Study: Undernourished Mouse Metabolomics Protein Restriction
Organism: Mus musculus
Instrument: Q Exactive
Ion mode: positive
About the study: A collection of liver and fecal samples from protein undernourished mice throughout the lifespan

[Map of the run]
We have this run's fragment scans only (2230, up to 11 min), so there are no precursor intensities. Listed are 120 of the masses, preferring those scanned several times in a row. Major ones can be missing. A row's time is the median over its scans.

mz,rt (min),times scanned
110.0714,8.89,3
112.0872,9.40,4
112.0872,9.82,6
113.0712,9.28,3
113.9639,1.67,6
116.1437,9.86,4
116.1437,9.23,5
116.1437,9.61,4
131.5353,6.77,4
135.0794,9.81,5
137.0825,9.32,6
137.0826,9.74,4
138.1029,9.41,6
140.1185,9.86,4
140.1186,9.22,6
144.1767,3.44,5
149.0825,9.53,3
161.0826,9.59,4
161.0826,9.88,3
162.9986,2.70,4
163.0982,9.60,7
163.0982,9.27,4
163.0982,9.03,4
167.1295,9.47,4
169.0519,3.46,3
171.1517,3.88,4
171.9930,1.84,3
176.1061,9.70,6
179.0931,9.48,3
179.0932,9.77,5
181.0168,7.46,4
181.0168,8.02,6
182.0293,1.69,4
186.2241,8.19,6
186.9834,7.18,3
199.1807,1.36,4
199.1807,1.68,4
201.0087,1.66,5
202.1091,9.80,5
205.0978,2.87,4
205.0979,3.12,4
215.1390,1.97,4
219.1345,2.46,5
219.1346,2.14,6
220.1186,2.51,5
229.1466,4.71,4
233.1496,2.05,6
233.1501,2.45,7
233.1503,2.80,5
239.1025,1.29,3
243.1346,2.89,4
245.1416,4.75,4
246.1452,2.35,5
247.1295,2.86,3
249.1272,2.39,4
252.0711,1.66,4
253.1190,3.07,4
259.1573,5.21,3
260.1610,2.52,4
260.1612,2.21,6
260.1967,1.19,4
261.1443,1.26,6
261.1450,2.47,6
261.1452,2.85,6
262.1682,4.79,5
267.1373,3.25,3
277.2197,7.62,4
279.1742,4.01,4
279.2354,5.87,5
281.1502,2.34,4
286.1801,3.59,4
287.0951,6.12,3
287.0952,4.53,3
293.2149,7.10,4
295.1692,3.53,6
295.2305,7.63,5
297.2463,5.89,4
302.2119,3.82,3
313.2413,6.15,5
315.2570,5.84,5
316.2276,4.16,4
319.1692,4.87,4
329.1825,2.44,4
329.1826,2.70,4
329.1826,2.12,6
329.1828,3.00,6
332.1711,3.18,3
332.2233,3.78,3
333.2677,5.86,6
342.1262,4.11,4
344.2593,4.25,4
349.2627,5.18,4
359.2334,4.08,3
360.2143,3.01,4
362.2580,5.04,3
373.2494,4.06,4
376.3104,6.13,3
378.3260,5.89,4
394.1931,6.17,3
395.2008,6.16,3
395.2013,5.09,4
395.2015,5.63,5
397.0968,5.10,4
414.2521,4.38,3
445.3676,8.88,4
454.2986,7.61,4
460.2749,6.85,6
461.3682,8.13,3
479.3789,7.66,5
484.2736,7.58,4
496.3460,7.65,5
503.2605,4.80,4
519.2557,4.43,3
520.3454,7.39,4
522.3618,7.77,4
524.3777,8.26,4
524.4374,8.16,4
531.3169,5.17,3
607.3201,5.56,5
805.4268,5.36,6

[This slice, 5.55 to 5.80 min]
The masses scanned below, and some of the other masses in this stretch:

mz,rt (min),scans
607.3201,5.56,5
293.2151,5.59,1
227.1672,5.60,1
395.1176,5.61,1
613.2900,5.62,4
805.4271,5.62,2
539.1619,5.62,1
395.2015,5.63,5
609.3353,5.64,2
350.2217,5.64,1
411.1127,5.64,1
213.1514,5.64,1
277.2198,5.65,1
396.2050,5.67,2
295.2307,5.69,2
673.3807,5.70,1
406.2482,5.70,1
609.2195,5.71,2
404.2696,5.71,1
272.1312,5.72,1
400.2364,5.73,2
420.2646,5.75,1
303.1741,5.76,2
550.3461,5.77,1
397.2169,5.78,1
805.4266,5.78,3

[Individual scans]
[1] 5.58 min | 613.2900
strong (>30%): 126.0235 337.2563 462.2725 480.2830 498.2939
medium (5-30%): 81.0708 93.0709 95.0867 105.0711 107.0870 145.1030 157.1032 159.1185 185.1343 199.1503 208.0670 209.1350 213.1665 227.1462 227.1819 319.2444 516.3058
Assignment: Tentatively 3-Sulfocholyltaurine, CC(CCC(=O)NCCS(=O)(=O)O)C1CCC2C3C(O)CC4CC(OS(=O)(=O)O)CCC4(C)C3CC(O)C12C or a related isomer (C26H45NO10S2, [M+NH4]+). Confidence 0.52.
Fragment ions: 81.0708: C6H9+; 93.0709: C7H9+; 95.0867: C7H11+; 105.0711: C8H9+; 107.0870: C8H11+; 126.0235: C2H8NO3S+; 157.1032: C9H17S+; 159.1185: C12H15+; 199.1503: C12H23S+; 209.1350: C13H21S+; 213.1665: C13H25S+; 227.1462: C13H23OS+; 227.1819: C14H27S+; 498.2939: C23H48NO6S2+
Ranked candidates for C26H45NO10S2 [M+NH4]+: 0.26 3-Sulfocholyltaurine, CC(CCC(=O)NCCS(=O)(=O)O)C1CCC2C3C(O)CC4CC(OS(=O)(=O)O)CCC4(C)C3CC(O)C12C; 0.16 CC(CCC(=O)NCCS(=O)(=O)O)C1CCC2C3C(OS(=O)(=O)O)CC4CC(O)CCC4(C)C3CC(O)C12C; 0.58 something else

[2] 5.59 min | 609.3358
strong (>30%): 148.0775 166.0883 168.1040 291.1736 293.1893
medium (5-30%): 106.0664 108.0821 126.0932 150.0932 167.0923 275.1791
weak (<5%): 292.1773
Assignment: Ion formula C33H45N4O7+; adduct and structure open. Some main peaks are unassigned, so the spectrum may be mixed.

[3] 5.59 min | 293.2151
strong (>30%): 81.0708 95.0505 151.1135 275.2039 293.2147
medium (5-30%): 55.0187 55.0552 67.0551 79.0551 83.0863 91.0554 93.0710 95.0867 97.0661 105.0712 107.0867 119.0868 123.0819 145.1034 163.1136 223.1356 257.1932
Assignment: Neutral losses: H2O to 275.2039, 2 H2O to 257.1932. Small ions: 123.0819 C8H11O+, 107.0867 C8H11+, 97.0661 C6H9O+, 95.0867 C7H11+, 95.0505 C6H7O+, 93.0710 C7H9+, 83.0863 C6H11+, 81.0708 C6H9+, 79.0551 C6H7+, 67.0551 C5H7+, 55.0552 C4H7+, 55.0187 C3H3O+.

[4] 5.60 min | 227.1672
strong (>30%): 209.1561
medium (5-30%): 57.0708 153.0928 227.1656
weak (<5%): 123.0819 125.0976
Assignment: Ion formula C13H23O3+; adduct and structure open. This scan alone may not settle the call.

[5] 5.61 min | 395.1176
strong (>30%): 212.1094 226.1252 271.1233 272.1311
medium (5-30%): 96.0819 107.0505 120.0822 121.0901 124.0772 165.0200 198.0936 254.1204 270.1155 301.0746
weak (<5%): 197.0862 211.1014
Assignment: Reads as metal adduct ion. Confidence 0.57.

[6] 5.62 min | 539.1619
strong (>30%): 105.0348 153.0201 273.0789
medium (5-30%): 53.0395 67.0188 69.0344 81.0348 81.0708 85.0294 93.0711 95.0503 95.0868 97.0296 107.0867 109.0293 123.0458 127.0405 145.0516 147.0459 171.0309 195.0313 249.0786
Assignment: Ion formula C28H27O11+; adduct and structure open. Some main peaks are unassigned, so the spectrum may be mixed.

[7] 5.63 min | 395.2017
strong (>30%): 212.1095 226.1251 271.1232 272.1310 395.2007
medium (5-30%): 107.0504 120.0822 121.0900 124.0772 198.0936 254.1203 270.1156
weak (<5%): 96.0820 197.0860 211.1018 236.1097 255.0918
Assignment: Ion formula probably C23H27N2O4+. This scan alone may not settle the call.

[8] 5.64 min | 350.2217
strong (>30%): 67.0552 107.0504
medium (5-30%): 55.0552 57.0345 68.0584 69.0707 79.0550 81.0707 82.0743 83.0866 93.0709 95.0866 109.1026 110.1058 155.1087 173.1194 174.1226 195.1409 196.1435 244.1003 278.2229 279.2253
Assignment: Small ions: 109.1026 C8H13+, 95.0866 C7H11+, 93.0709 C7H9+, 83.0866 C6H11+, 81.0707 C6H9+, 79.0550 C6H7+, 69.0707 C5H9+, 67.0552 C5H7+, 57.0345 C3H5O+, 55.0552 C4H7+.

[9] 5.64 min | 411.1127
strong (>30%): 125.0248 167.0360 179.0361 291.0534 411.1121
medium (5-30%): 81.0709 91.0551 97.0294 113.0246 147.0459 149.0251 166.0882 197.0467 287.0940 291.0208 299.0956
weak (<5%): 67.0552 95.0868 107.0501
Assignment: Ion formula probably C22H19O8+. This scan alone may not settle the call. Some main peaks are unassigned, so the spectrum may be mixed.

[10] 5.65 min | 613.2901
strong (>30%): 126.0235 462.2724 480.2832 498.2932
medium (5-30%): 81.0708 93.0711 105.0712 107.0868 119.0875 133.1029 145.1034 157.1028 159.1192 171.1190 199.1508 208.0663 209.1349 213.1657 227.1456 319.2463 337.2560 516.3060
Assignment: Tentatively 3-Sulfocholyltaurine, CC(CCC(=O)NCCS(=O)(=O)O)C1CCC2C3C(O)CC4CC(OS(=O)(=O)O)CCC4(C)C3CC(O)C12C or a related isomer (C26H45NO10S2, [M+NH4]+). Confidence 0.52.
Fragment ions: 81.0708: C6H9+; 93.0711: C7H9+; 105.0712: C8H9+; 107.0868: C8H11+; 119.0875: C6H15S+; 126.0235: C2H8NO3S+; 145.1034: C8H17S+; 157.1028: C12H13+; 159.1192: C9H19S+; 171.1190: C10H19S+; 199.1508: C12H23S+; 209.1349: C13H21S+; 227.1456: C13H23OS+; 498.2932: C23H48NO6S2+
Ranked candidates for C26H45NO10S2 [M+NH4]+: 0.26 3-Sulfocholyltaurine, CC(CCC(=O)NCCS(=O)(=O)O)C1CCC2C3C(O)CC4CC(OS(=O)(=O)O)CCC4(C)C3CC(O)C12C; 0.16 CC(CCC(=O)NCCS(=O)(=O)O)C1CCC2C3C(OS(=O)(=O)O)CC4CC(O)CCC4(C)C3CC(O)C12C; 0.58 something else

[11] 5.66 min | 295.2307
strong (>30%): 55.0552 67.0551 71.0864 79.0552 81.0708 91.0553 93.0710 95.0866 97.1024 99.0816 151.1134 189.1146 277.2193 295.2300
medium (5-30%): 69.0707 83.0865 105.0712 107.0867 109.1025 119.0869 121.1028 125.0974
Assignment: Neutral losses: H2O to 277.2193. Small ions: 151.1134 C10H15O+, 125.0974 C8H13O+, 121.1028 C9H13+, 109.1025 C8H13+, 107.0867 C8H11+, 99.0816 C6H11O+, 97.1024 C7H13+, 95.0866 C7H11+, 93.0710 C7H9+, 83.0865 C6H11+, 81.0708 C6H9+, 79.0552 C6H7+, 71.0864 C5H11+, 69.0707 C5H9+, 67.0551 C5H7+, 55.0552 C4H7+.

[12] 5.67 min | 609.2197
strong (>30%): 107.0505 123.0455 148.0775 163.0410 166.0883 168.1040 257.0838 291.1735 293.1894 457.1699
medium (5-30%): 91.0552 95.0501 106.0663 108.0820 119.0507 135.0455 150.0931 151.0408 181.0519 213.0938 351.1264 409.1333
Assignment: Ion formula probably C36H33O9+. This scan alone may not settle the call. Some main peaks are unassigned, so the spectrum may be mixed.

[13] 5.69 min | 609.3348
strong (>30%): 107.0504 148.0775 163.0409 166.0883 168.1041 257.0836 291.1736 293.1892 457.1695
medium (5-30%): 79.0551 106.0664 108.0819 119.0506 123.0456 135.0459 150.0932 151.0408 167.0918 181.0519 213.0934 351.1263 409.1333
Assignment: C33H45N4O7+; most likely C33H44N4O7 as [M+H]+. No structure assigned. This scan alone may not settle the call. Confidence 0.81.
Fragment ions: 79.0551: C6H7+; 106.0664: C7H8N+; 107.0504: C7H7O+; 108.0819: C7H10N+; 119.0506: C8H7O+; 123.0456: C7H7O2+; 257.0836: C16H9N4+; 291.1736: C21H23O+; 293.1892: C21H25O+; 351.1263: C21H19O5+; 457.1695: C22H25N4O7+

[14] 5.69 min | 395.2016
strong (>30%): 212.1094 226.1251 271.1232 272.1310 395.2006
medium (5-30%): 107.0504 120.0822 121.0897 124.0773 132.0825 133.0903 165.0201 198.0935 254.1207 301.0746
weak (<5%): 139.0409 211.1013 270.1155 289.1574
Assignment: Ion formula probably C23H27N2O4+. This scan alone may not settle the call. Some main peaks are unassigned, so the spectrum may be mixed.

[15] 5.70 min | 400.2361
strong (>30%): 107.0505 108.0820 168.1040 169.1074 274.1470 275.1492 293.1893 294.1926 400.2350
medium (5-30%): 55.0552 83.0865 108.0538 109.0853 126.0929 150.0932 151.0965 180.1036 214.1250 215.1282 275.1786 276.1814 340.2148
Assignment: Small ions: 126.0929 C7H12NO+, 108.0820 C7H10N+, 83.0865 C6H11+, 55.0552 C4H7+.

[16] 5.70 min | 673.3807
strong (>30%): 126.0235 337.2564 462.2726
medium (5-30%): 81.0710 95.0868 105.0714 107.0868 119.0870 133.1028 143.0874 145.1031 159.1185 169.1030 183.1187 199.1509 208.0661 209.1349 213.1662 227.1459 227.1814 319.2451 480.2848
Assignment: Ion formula probably C33H57N2O10S+. Confidence 0.69.
Fragment ions: 81.0710: C6H9+; 95.0868: C7H11+; 105.0714: C8H9+; 107.0868: C8H11+; 119.0870: C9H11+; 126.0235: C2H8NO3S+; 133.1028: C10H13+; 143.0874: C8H15S+; 145.1031: C8H17S+; 169.1030: C10H17S+; 199.1509: C12H23S+; 209.1349: C13H21S+; 213.1662: C13H25S+; 227.1459: C13H23OS+

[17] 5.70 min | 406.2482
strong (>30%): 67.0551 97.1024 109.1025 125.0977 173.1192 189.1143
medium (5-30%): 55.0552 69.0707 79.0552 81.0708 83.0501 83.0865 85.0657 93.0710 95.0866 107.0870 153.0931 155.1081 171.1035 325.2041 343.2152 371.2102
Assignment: Ion formula C19H36NO8+; adduct and structure open. This scan alone may not settle the call. Confidence 0.91.
Fragment ions: 55.0552: C4H7+; 67.0551: C5H7+; 69.0707: C5H9+; 79.0552: C6H7+; 81.0708: C6H9+; 83.0501: C5H7O+; 83.0865: C6H11+; 85.0657: C5H9O+; 93.0710: C7H9+; 95.0866: C7H11+; 97.1024: C7H13+; 107.0870: C8H11+; 109.1025: C8H13+; 125.0977: C8H13O+; 155.1081: C9H15O2+; 325.2041: C18H29O5+; 371.2102: C19H31O7+

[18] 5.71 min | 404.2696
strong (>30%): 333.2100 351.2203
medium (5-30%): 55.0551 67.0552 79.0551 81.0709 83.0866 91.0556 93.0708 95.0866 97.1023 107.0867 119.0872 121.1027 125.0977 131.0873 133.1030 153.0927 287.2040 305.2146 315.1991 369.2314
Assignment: Ion formula probably C20H38NO7+. This ion alone may not settle the call. Confidence 0.69.
Fragment ions: 55.0551: C4H7+; 67.0552: C5H7+; 79.0551: C6H7+; 81.0709: C6H9+; 83.0866: C6H11+; 91.0556: C7H7+; 93.0708: C7H9+; 95.0866: C7H11+; 97.1023: C7H13+; 107.0867: C8H11+; 121.1027: C9H13+; 125.0977: C8H13O+; 153.0927: C9H13O2+; 351.2203: C20H31O5+

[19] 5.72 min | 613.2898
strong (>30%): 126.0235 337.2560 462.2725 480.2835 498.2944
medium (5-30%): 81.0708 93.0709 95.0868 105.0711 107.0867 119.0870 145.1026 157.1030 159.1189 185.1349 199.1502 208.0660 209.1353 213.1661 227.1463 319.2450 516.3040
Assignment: Tentatively 3-Sulfocholyltaurine, CC(CCC(=O)NCCS(=O)(=O)O)C1CCC2C3C(O)CC4CC(OS(=O)(=O)O)CCC4(C)C3CC(O)C12C or a related isomer (C26H45NO10S2, [M+NH4]+). Confidence 0.52. Class: Steroids and steroid derivatives.
Fragment ions: 81.0708: C6H9+; 93.0709: C7H9+; 95.0868: C7H11+; 105.0711: C8H9+; 107.0867: C8H11+; 119.0870: C9H11+; 126.0235: C2H8NO3S+; 145.1026: C11H13+; 157.1030: C9H17S+; 159.1189: C9H19S+; 185.1349: C11H21S+; 209.1353: C13H21S+; 213.1661: C13H25S+; 227.1463: C13H23OS+; 498.2944: C23H48NO6S2+
Ranked candidates for C26H45NO10S2 [M+NH4]+: 0.26 3-Sulfocholyltaurine, CC(CCC(=O)NCCS(=O)(=O)O)C1CCC2C3C(O)CC4CC(OS(=O)(=O)O)CCC4(C)C3CC(O)C12C; 0.16 CC(CCC(=O)NCCS(=O)(=O)O)C1CCC2C3C(OS(=O)(=O)O)CC4CC(O)CCC4(C)C3CC(O)C12C; 0.58 something else

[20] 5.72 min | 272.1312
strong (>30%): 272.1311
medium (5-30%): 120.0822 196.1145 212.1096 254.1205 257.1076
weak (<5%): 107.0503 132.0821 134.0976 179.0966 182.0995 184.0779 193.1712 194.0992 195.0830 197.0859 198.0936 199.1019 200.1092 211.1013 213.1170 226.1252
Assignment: Ion formula C16H18NO3+; adduct and structure open. This scan alone may not settle the call.

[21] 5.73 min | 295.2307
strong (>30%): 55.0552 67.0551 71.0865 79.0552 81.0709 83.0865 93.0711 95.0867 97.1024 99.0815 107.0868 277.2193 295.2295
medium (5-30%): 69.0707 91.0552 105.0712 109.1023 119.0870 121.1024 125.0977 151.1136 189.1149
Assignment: Ion formula C18H31O3+; adduct and structure open. This scan alone may not settle the call. Confidence 0.92.
Fragment ions: 55.0552: C4H7+; 67.0551: C5H7+; 69.0707: C5H9+; 71.0865: C5H11+; 79.0552: C6H7+; 81.0709: C6H9+; 83.0865: C6H11+; 91.0552: C7H7+; 93.0711: C7H9+; 95.0867: C7H11+; 97.1024: C7H13+; 99.0815: C6H11O+; 105.0712: C8H9+; 107.0868: C8H11+; 109.1023: C8H13+; 119.0870: C9H11+; 121.1024: C9H13+; 125.0977: C8H13O+; 295.2295: precursor

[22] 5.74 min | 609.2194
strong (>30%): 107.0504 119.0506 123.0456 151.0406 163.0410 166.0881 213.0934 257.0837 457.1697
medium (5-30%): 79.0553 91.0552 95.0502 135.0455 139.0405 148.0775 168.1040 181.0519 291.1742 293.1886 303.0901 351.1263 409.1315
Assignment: Ion formula probably C36H33O9+. This scan alone may not settle the call. Confidence 0.69.
Fragment ions: 79.0553: C6H7+; 91.0552: C7H7+; 95.0502: C6H7O+; 107.0504: C7H7O+; 119.0506: C8H7O+; 123.0456: C7H7O2+; 135.0455: C8H7O2+; 139.0405: C7H7O3+; 151.0406: C8H7O3+; 291.1742: C21H23O+; 293.1886: C21H25O+; 351.1263: C21H19O5+; 409.1315: C23H21O7+

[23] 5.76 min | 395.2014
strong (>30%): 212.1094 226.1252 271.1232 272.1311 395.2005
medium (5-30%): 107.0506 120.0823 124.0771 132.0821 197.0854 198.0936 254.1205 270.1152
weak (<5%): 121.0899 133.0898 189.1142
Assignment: Ion formula probably C23H27N2O4+. This scan alone may not settle the call. Some main peaks are unassigned, so the spectrum may be mixed.

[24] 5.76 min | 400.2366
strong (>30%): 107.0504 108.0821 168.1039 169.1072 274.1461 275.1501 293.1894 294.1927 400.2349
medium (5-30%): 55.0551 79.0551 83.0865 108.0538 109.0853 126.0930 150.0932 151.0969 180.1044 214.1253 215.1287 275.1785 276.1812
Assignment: Small ions: 126.0930 C7H12NO+, 108.0821 C7H10N+, 83.0865 C6H11+, 79.0551 C6H7+, 55.0551 C4H7+.

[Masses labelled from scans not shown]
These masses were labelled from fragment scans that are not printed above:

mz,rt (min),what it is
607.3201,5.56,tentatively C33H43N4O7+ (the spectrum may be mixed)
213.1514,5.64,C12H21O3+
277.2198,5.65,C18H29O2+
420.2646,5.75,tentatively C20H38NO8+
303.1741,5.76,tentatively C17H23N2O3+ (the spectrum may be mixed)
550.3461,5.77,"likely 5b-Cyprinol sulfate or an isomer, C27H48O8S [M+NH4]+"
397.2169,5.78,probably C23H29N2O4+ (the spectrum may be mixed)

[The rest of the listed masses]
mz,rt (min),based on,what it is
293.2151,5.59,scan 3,not assigned
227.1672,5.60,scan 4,probably C13H23O3+
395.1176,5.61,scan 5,probably a metal adduct ion
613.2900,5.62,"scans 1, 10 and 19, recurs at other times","tentatively 3-Sulfocholyltaurine or an isomer, C26H45NO10S2 [M+NH4]+ (perhaps background, or a peak's tail)"
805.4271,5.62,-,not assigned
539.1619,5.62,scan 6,probably C28H27O11+ (the spectrum may be mixed)
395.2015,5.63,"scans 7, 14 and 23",tentatively C23H27N2O4+
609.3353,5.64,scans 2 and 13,probably C33H44N4O7 [M+H]+
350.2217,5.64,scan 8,not assigned
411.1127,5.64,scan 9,tentatively C22H19O8+ (the spectrum may be mixed)
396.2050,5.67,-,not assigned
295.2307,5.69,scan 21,probably C18H31O3+
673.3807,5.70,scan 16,tentatively C33H57N2O10S+
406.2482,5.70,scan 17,probably C19H36NO8+
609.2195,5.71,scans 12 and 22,tentatively C36H33O9+ (the spectrum may be mixed)
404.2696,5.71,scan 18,tentatively C20H38NO7+
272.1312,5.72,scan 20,probably C16H18NO3+
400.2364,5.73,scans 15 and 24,not assigned
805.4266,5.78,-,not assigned